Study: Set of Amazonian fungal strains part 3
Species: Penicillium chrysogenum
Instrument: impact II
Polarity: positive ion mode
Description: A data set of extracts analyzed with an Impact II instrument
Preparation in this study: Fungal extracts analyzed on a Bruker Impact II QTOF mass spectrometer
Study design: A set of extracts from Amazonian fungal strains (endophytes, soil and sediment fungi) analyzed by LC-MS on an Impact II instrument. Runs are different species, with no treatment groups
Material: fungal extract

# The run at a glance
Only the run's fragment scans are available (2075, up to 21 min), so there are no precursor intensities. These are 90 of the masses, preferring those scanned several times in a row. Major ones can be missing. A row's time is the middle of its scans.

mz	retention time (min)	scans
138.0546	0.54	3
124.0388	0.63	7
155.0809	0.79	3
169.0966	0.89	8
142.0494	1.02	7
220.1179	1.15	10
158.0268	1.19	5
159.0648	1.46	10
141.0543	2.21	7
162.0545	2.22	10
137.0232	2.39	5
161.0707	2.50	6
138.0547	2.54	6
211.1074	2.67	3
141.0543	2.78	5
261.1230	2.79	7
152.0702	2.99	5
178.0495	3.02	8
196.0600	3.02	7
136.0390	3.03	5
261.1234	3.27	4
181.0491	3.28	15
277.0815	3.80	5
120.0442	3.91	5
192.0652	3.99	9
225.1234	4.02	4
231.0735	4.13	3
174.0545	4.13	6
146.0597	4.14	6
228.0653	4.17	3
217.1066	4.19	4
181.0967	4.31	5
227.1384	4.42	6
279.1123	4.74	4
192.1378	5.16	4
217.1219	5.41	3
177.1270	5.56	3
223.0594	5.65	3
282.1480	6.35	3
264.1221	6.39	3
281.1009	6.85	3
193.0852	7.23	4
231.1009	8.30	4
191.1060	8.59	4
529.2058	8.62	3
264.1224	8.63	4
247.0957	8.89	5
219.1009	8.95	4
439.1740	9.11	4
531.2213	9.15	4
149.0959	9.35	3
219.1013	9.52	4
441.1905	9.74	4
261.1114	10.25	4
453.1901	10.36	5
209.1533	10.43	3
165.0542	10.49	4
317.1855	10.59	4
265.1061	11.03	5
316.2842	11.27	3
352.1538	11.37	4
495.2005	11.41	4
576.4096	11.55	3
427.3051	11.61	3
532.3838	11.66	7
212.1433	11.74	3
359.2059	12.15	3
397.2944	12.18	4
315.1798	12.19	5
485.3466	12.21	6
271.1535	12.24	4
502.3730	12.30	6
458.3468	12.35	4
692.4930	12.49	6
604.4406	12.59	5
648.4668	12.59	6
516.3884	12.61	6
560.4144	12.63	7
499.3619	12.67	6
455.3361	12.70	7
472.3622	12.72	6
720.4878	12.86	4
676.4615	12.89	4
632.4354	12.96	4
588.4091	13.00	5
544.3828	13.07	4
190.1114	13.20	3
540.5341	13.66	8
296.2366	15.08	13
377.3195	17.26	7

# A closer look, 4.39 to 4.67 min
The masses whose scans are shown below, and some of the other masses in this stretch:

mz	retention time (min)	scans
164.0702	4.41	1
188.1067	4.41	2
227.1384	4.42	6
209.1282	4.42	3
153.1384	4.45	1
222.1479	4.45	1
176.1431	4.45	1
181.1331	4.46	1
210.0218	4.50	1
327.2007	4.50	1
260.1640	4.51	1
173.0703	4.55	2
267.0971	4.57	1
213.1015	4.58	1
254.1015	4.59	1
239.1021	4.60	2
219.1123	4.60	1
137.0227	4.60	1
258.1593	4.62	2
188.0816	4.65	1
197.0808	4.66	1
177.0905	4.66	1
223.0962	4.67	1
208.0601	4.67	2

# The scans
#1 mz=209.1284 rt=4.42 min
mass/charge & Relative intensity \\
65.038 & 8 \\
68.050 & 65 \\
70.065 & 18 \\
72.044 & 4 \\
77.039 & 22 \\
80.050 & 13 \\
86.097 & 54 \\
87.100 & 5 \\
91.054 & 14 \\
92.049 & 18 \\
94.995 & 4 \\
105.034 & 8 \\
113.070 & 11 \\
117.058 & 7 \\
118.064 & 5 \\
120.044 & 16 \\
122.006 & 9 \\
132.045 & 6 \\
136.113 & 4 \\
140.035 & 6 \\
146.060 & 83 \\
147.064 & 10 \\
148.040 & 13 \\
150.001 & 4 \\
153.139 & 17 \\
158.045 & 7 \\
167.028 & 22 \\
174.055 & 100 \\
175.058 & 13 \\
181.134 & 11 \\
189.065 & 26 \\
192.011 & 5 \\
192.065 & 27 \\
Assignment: Fragment formulas: 146.060 C9H8NO+, 86.097 C5H12N+, 68.050 C4H6N+. Tentative composition C11H17N2O2+. (p = 0.77)

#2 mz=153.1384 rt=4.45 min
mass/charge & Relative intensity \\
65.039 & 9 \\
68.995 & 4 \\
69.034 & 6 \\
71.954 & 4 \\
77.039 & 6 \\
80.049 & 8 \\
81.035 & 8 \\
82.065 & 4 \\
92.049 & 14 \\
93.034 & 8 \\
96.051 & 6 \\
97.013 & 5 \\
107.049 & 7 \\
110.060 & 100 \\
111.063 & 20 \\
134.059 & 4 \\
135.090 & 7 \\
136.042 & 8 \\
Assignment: Tentative composition C9H17N2+. This spectrum alone may not be enough to confirm it. Some main peaks are unassigned, so the spectrum may be mixed.

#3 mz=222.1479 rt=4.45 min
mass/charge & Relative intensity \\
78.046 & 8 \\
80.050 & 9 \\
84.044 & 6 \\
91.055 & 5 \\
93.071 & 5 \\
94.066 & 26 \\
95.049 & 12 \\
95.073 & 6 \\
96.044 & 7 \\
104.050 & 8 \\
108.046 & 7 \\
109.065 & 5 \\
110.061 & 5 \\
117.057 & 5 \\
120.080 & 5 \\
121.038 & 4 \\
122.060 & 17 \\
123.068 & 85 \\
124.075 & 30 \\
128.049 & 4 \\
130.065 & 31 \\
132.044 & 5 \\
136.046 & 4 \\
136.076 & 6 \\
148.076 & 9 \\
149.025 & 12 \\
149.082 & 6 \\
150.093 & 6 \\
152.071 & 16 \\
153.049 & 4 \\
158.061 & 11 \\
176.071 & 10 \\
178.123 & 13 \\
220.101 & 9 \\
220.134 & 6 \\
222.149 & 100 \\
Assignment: Fragment formulas: 124.075 C7H10NO+, 94.066 C6H8N+. Tentative composition C13H20NO2+. (p = 0.84)

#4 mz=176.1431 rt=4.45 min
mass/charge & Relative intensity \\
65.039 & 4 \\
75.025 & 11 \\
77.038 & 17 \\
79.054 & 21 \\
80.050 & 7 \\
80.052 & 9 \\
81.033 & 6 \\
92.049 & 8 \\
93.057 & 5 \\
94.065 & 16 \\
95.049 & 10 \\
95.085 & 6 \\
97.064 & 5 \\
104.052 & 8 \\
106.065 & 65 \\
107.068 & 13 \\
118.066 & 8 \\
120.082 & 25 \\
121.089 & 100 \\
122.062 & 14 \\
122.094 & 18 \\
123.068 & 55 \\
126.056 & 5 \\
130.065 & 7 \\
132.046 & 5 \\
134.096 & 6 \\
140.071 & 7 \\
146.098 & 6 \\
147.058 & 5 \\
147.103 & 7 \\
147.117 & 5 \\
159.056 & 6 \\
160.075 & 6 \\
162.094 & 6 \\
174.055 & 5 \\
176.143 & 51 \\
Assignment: Ion formula C12H18N+; adduct and structure open. (p = 0.96)

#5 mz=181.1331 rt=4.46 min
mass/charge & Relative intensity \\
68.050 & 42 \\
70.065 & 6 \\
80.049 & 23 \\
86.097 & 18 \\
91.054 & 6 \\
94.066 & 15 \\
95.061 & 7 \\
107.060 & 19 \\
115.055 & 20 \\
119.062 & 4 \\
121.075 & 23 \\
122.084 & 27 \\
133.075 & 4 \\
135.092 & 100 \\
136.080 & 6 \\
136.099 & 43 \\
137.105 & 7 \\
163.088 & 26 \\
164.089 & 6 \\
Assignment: C10H17N2O+; most likely C10H16N2O as [M+H]+. No structure assigned. (p = 0.74)

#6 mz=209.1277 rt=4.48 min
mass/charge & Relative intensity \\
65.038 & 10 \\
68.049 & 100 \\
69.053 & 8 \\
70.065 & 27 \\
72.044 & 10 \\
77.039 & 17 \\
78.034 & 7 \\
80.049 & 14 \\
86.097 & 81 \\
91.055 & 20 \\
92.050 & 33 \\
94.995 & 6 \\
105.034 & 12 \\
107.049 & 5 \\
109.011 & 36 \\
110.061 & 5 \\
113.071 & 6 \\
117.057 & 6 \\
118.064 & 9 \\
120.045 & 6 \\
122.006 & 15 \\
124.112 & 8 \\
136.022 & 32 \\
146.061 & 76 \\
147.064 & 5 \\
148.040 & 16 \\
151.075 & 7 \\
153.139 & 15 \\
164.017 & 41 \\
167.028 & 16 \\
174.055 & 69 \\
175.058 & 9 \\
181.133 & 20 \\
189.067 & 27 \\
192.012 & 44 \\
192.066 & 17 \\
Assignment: Tentative composition C11H17N2O2+. (p = 0.77)

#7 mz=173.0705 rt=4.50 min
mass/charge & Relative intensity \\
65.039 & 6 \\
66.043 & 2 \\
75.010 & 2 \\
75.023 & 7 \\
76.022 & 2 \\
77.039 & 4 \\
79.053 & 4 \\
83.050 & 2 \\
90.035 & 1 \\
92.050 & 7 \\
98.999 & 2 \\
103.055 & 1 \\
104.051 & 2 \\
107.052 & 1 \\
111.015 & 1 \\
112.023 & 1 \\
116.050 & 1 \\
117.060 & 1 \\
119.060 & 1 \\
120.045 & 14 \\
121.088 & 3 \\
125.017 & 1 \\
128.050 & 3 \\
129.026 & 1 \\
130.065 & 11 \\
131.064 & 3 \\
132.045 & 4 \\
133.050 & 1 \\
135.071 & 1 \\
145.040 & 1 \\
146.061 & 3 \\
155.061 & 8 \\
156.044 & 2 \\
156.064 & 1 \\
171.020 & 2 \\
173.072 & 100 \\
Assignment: Ion formula C10H9N2O+; adduct and structure open. (p = 1.00)

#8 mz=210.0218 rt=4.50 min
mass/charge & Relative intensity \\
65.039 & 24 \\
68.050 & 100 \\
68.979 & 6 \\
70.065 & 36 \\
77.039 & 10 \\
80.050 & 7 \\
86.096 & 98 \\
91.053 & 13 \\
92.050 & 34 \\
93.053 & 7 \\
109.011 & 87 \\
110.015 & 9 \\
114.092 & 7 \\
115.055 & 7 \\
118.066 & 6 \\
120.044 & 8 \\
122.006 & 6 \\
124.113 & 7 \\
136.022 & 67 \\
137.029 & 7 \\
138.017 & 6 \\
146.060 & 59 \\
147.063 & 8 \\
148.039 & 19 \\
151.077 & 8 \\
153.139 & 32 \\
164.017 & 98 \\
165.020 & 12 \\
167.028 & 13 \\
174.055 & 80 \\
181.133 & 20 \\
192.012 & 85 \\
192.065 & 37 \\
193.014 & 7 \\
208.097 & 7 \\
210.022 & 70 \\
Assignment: Tentative composition C9H8NO3S+. (p = 0.60)

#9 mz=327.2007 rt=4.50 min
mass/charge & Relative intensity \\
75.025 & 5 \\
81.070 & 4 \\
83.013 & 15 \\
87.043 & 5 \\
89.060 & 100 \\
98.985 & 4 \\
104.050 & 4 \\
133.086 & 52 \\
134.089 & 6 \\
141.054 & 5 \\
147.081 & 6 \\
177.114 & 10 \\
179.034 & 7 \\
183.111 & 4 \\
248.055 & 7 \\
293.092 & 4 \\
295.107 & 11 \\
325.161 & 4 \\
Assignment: Assigned ions: 147.081 C10H11O+, 133.086 C6H13O3+, 89.060 C4H9O2+, 83.013 C4H3O2+. Tentatively heptaethylene glycol, OCCOCCOCCOCCOCCOCCOCCO (C14H30O8, [M+H]+). (p = 0.68). Likely class: Organooxygen compounds.
Candidates for C14H30O8 [M+H]+, with the chance of each: 68% heptaethylene glycol, OCCOCCOCCOCCOCCOCCOCCO; 32% something else

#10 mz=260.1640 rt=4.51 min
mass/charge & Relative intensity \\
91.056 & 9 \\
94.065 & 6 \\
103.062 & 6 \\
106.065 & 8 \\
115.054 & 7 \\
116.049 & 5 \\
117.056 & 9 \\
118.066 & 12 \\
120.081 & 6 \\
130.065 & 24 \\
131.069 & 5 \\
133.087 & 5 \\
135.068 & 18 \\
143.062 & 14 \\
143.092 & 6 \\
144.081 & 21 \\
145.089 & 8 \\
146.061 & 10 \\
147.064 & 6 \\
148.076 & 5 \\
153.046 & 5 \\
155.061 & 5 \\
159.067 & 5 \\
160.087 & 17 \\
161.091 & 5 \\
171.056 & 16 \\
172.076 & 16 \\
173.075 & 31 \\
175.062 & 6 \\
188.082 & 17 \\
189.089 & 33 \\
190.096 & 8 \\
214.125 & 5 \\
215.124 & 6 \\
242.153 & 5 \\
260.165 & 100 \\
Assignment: Fragments: 172.076 C11H10NO+, 146.061 C9H8NO+, 144.081 C10H10N+, 130.065 C9H8N+, 115.054 C9H7+, 106.065 C7H8N+. C16H22NO2+; most likely C16H21NO2 as [M+H]+. No structure assigned.

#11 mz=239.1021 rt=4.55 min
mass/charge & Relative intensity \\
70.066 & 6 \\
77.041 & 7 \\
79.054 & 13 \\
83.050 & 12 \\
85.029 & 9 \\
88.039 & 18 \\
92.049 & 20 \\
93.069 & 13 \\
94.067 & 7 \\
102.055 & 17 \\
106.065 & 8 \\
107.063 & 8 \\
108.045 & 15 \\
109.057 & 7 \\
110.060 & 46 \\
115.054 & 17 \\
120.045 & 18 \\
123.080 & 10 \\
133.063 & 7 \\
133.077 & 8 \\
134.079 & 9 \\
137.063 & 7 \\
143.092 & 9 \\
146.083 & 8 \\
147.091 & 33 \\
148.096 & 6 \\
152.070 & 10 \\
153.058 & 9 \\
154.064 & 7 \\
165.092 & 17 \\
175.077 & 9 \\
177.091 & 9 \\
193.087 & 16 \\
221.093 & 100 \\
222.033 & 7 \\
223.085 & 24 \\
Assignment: Assigned ions: 221.093 C11H13N2O3+, 110.060 C6H8NO+. C11H15N2O4+; most likely C11H14N2O4 as [M+H]+. No structure assigned. (p = 0.83)

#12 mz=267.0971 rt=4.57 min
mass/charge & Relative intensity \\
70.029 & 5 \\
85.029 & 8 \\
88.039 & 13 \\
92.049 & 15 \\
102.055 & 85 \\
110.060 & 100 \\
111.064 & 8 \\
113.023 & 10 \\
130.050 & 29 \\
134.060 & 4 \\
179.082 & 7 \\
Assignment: Fragments: 130.050 C5H8NO3+, 110.060 C6H8NO+, 102.055 C4H8NO2+. C12H15N2O5+; most likely C12H14N2O5 as [M+H]+. No structure assigned. (p = 0.97) Likely class: Carboxylic acids and derivatives.

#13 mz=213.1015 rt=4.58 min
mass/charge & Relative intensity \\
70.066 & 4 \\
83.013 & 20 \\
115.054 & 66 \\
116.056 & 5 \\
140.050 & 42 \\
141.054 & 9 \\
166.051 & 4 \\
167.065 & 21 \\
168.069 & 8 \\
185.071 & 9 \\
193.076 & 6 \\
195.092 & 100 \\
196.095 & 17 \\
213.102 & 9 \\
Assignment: Fragment formulas: 195.092 C13H11N2+, 185.071 C11H9N2O+, 140.050 C10H6N+, 115.054 C9H7+, 70.066 C4H8N+. C13H13N2O+; most likely C13H12N2O as [M+H]+. No structure assigned. (p = 0.96).
Candidates for C13H12N2O [M+H]+, with the chance of each: 49% Cordysinin C, CC(O)c1nccc2c1[nH]c1ccccc12; 7% 2-(9H-beta-Carbolin-1-yl)ethanol, OCCc1nccc2c1[nH]c1ccccc12; 6% 2-(1H-perimidin-2-yl)ethanol, OCCC1=Nc2cccc3cccc(c23)N1; 5% 1-(1H-perimidin-2-yl)ethanol, CC(O)C1=Nc2cccc3cccc(c23)N1; 33% something else

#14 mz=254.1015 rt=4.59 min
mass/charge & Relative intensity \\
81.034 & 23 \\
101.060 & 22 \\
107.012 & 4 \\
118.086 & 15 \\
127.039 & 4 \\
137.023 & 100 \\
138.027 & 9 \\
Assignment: C12H16NO5+; most likely C12H15NO5 as [M+H]+. No structure assigned. (p = 0.95). Likely class: Benzene and substituted derivatives.
Candidates for C12H15NO5 [M+H]+, with the chance of each: 17% 5-[(2,3-dihydroxybenzoyl)amino]pentanoic acid, O=C(O)CCCCNC(=O)c1cccc(O)c1O; 83% something else

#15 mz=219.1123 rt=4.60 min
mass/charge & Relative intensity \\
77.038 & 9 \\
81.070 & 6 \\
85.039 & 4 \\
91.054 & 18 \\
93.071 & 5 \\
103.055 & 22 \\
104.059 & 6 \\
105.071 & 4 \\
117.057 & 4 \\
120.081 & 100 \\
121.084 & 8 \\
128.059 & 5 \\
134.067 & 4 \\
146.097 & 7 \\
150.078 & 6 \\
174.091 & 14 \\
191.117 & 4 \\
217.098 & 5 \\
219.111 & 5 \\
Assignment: C12H15N2O2+; most likely C12H14N2O2 as [M+H]+. No structure assigned. (p = 0.93). Likely class: Carboxylic acids and derivatives.
Candidates for C12H14N2O2 [M+H]+, with the chance of each: 45% Cyclo(L-Phe-Ala), CC1NC(=O)C(Cc2ccccc2)NC1=O; 55% something else

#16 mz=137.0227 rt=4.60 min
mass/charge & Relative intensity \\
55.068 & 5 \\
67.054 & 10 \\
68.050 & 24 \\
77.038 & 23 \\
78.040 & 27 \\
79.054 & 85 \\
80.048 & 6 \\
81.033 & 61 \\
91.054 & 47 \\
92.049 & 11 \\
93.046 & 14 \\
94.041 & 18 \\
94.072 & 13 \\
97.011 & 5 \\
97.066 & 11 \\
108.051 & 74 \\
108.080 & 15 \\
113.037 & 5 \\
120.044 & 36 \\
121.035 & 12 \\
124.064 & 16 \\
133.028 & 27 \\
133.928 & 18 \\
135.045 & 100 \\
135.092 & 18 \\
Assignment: Ion formula C7H5O3+; adduct and structure open. Some main peaks are unassigned, so the spectrum may be mixed.

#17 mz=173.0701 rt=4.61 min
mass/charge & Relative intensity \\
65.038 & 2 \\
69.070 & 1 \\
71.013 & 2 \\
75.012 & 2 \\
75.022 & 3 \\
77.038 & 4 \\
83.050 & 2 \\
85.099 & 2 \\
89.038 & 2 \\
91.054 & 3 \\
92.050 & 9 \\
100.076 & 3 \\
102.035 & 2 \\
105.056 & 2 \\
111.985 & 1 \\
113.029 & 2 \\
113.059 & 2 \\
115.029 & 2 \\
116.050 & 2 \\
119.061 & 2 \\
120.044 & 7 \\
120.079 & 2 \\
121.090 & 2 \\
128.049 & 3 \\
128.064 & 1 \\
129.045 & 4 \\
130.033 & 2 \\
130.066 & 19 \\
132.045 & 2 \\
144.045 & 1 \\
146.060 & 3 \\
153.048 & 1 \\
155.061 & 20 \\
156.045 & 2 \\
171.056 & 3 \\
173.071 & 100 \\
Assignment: Peaks explained: 155.061 C10H7N2+, 130.066 C9H8N+, 129.045 C8H5N2+, 120.044 C7H6NO+, 92.050 C6H6N+, 77.038 C6H5+. Ion formula C10H9N2O+; adduct and structure open. (p = 0.99)

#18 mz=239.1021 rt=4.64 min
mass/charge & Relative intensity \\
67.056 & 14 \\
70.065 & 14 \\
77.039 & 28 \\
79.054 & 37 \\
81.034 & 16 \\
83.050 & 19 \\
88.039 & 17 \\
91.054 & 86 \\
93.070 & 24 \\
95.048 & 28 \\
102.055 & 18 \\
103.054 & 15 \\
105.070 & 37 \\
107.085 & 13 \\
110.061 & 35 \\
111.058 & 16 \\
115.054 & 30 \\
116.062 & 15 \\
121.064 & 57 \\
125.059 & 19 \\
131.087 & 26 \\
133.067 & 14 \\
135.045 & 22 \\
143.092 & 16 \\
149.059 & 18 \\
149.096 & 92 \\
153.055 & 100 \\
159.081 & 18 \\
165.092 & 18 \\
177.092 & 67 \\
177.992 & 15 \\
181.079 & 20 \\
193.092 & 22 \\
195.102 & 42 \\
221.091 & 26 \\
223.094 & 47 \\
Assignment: Fragment formulas: 153.055 C8H9O3+, 149.096 C10H13O+, 91.054 C7H7+. Tentative composition C11H15N2O4+. (p = 0.82)

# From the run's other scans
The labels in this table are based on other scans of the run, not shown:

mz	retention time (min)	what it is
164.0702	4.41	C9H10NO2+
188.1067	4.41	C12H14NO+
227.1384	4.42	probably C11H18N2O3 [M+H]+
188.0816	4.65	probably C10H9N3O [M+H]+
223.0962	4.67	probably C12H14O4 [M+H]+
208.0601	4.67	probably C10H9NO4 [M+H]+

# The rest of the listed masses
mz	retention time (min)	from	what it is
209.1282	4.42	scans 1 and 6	tentatively C11H17N2O2+
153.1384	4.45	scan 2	tentatively C9H17N2+ (the spectrum may be mixed)
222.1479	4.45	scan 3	tentatively C13H20NO2+
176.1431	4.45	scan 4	C12H18N+
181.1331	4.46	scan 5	probably C10H16N2O [M+H]+
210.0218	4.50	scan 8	tentatively C9H8NO3S+
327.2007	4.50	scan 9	tentatively heptaethylene glycol, C14H30O8 [M+H]+, usually a lab contaminant
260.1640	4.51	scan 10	probably C16H21NO2 [M+H]+
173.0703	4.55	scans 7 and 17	C10H9N2O+
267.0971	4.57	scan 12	probably C12H14N2O5 [M+H]+
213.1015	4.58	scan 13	probably C13H12N2O [M+H]+
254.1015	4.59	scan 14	probably C12H15NO5 [M+H]+
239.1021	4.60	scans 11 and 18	probably C11H14N2O4 [M+H]+
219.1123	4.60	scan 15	probably C12H14N2O2 [M+H]+
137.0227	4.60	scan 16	probably C7H5O3+ (the spectrum may be mixed)
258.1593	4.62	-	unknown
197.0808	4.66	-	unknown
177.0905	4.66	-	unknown